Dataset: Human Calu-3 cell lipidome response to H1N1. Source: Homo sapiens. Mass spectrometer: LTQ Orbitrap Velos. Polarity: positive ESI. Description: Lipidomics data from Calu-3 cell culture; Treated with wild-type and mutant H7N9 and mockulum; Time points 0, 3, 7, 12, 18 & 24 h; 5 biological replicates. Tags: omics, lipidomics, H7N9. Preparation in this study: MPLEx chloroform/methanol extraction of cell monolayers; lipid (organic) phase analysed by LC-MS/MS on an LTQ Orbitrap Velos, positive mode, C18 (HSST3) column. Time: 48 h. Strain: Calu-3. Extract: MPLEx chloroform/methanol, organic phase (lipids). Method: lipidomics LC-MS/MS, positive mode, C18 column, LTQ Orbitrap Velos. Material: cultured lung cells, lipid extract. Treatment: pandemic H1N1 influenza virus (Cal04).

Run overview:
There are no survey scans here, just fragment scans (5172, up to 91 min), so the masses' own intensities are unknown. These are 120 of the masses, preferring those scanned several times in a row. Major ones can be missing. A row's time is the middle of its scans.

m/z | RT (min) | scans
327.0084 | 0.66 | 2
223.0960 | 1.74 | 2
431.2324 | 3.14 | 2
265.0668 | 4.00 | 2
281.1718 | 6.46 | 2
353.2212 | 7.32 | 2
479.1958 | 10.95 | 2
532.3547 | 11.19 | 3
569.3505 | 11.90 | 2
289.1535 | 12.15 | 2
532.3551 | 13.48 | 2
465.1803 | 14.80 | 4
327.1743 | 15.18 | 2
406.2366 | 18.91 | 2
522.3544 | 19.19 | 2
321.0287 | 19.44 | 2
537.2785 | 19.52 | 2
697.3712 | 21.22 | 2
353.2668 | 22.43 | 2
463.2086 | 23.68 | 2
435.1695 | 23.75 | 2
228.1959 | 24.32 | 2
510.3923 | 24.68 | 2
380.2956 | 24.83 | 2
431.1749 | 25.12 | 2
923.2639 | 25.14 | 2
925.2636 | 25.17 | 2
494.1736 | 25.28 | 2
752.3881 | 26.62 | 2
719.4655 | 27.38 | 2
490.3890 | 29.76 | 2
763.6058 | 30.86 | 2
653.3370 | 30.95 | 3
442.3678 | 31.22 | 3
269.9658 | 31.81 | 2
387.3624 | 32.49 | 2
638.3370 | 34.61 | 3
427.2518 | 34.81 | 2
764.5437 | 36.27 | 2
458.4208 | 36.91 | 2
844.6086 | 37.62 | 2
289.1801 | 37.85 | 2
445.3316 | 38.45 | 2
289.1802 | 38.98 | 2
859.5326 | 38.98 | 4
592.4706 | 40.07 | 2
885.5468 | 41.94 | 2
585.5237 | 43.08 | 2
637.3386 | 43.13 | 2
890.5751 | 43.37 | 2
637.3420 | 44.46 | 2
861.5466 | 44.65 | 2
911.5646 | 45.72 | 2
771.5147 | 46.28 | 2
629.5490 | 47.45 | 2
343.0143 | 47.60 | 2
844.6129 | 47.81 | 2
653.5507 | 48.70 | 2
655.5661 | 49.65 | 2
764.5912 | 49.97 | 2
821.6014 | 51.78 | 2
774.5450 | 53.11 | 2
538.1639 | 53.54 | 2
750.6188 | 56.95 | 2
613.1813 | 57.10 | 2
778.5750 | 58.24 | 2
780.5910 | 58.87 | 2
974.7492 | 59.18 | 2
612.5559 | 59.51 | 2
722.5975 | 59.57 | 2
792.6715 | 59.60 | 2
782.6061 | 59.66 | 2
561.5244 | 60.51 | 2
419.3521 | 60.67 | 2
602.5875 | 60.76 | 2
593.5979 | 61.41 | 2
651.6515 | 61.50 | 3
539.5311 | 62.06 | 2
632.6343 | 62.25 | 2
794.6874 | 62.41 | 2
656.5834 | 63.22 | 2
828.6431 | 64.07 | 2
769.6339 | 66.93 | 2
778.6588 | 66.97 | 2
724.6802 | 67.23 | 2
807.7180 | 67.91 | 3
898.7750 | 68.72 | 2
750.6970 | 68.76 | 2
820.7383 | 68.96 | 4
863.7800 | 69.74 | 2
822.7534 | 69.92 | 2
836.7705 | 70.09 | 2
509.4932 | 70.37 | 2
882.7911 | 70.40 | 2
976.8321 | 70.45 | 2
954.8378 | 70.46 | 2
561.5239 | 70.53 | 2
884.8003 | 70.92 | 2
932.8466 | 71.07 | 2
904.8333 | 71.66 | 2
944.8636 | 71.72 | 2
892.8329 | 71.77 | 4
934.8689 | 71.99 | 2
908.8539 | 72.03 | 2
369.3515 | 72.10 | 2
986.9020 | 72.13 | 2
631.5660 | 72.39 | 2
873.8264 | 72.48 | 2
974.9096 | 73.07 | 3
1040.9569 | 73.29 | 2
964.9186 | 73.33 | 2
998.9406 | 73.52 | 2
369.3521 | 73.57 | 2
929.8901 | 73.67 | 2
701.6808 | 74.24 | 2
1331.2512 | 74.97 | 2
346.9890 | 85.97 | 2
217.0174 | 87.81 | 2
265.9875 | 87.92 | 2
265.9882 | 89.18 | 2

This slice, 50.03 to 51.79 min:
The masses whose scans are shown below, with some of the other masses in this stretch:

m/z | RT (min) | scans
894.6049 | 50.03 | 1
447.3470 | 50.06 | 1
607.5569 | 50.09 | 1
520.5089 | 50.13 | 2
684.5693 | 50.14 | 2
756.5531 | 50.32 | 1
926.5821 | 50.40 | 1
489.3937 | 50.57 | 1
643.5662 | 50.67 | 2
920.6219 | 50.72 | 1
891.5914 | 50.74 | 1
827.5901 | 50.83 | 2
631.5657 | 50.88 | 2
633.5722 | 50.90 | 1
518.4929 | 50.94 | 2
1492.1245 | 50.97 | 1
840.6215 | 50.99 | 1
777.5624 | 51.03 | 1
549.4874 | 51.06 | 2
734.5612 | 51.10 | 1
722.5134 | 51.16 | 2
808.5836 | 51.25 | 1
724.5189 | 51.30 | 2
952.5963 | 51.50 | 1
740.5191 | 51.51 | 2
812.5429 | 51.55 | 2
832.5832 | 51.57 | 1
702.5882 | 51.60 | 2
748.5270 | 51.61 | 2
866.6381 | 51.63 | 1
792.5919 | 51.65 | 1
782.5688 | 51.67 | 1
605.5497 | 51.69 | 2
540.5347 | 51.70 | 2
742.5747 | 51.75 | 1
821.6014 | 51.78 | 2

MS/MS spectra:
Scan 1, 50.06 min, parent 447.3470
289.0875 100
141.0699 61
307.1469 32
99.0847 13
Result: Tentative composition C28H47O4+. A better scan would help confirm this. Much of the strong signal is not assigned to this ion.

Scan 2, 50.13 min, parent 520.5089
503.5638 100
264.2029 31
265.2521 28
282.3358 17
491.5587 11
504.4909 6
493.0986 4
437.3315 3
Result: Ion formula C34H66NO2+; adduct and structure open. A better scan would help confirm this. Much of the strong signal is not assigned to this ion.

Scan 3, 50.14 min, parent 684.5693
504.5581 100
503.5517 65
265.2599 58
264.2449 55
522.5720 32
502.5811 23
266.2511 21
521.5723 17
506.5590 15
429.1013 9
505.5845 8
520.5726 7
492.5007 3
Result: Reads as inorganic or metal-containing ion.

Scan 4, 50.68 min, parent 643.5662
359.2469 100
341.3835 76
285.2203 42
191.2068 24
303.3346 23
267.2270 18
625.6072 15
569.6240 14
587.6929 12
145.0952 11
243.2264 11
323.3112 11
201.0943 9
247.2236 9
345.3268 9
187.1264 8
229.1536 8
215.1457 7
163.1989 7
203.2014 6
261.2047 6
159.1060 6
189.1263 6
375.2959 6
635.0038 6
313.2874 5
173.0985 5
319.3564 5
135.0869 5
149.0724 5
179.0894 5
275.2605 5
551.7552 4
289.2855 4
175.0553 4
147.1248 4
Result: Tentative composition C42H75O4+. A better scan would help confirm this.

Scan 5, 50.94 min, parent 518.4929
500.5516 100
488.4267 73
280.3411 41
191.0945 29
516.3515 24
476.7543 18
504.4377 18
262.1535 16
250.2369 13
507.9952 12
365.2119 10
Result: Ion formula C34H64NO2+; adduct and structure open. A better scan would help confirm this.

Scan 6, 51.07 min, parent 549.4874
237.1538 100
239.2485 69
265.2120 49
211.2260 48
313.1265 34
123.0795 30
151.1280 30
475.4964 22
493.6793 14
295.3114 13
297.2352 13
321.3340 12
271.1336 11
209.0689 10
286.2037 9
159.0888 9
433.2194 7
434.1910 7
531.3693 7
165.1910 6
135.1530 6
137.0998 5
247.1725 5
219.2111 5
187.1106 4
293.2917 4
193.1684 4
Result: Ion formula C35H65O4+; adduct and structure open. A better scan would help confirm this.

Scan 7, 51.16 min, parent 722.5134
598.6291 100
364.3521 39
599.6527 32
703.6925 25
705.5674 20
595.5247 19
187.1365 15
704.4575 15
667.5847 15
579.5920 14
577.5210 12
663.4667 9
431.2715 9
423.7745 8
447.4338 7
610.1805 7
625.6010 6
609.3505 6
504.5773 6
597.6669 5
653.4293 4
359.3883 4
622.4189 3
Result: Ion formula C41H73NO7P+; adduct and structure open. A better scan would help confirm this.

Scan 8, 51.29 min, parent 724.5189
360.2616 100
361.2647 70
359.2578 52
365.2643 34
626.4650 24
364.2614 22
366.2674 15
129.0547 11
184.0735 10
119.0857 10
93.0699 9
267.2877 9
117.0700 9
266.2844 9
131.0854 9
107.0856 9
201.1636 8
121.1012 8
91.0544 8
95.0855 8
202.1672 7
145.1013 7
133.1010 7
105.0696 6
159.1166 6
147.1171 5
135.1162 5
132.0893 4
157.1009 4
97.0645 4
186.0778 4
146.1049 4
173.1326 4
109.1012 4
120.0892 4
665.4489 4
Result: Tentative composition C41H73NO7P+. Class: Glycerophospholipids. What was isolated is the M+2 isotope of that ion.

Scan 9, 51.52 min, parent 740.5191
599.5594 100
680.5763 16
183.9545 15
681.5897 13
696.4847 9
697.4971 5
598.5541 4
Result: Ion formula C41H75NO8P+; adduct and structure open. A better scan would help confirm this.

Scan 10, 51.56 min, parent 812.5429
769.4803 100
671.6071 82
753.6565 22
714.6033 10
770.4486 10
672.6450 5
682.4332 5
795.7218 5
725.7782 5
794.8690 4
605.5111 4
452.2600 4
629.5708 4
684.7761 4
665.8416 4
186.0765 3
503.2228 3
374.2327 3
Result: Tentative composition C44H79NO10P+. Much of the strong signal is not assigned to this ion.

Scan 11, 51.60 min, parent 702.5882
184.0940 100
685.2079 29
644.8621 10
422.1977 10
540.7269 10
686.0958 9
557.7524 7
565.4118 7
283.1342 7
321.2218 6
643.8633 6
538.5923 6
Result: Tentative composition C40H80NO8+. Much of the strong signal is not assigned to this ion.

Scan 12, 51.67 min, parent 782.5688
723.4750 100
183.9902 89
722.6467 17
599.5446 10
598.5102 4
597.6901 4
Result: Tentative composition C44H81NO8P+. A better scan would help confirm this. Much of the strong signal is not assigned to this ion.

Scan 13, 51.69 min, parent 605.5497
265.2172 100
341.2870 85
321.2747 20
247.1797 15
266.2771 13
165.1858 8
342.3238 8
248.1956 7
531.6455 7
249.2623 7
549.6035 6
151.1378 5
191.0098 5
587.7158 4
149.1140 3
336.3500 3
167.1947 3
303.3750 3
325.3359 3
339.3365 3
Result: Ion formula C39H73O4+; adduct and structure open. A better scan would help confirm this.

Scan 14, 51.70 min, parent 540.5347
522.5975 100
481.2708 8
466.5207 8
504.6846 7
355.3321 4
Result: Tentative composition C34H70NO3+. Much of the strong signal is not assigned to this ion.

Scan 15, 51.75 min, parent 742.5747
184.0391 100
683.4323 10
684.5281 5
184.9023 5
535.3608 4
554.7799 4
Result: Likely the lipid PC O-34:3 (C42H80NO7P, [M+H]+).
Peaks: m/z 184.0391 C11H6NO2+

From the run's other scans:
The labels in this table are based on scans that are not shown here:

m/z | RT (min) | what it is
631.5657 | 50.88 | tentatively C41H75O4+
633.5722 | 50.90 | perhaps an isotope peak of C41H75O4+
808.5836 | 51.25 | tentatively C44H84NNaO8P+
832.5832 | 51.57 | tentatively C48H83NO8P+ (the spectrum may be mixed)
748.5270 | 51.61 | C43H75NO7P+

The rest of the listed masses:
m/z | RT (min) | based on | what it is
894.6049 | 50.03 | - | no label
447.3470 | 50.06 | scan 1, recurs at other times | tentatively C28H47O4+ (the spectrum may be mixed) (perhaps background, or a peak's tail)
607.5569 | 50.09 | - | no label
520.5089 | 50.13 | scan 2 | probably C34H66NO2+ (the spectrum may be mixed)
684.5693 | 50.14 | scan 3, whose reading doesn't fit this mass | no label
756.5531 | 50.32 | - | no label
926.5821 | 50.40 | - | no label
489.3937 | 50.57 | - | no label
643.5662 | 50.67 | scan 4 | tentatively C42H75O4+
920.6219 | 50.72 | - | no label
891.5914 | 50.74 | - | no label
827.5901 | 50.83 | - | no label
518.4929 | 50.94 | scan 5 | probably C34H64NO2+
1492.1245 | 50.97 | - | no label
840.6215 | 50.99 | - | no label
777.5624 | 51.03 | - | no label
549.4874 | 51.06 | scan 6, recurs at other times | probably C35H65O4+ (perhaps background, or a peak's tail)
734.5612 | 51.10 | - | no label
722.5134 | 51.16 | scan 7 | probably C41H73NO7P+
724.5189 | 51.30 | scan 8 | perhaps an isotope peak of C41H73NO7P+
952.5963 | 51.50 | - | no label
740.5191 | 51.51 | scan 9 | probably C41H75NO8P+
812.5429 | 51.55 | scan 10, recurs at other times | tentatively C44H79NO10P+ (the spectrum may be mixed) (perhaps background, or a peak's tail)
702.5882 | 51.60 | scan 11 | tentatively C40H80NO8+ (the spectrum may be mixed)
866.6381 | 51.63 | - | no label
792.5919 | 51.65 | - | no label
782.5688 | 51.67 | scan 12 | tentatively C44H81NO8P+ (the spectrum may be mixed)
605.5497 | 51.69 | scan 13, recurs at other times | probably C39H73O4+ (perhaps background, or a peak's tail)
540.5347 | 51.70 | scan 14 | tentatively C34H70NO3+ (the spectrum may be mixed)
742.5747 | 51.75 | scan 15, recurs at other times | likely PC O-34:3, C42H80NO7P [M+H]+ (perhaps background, or a peak's tail)
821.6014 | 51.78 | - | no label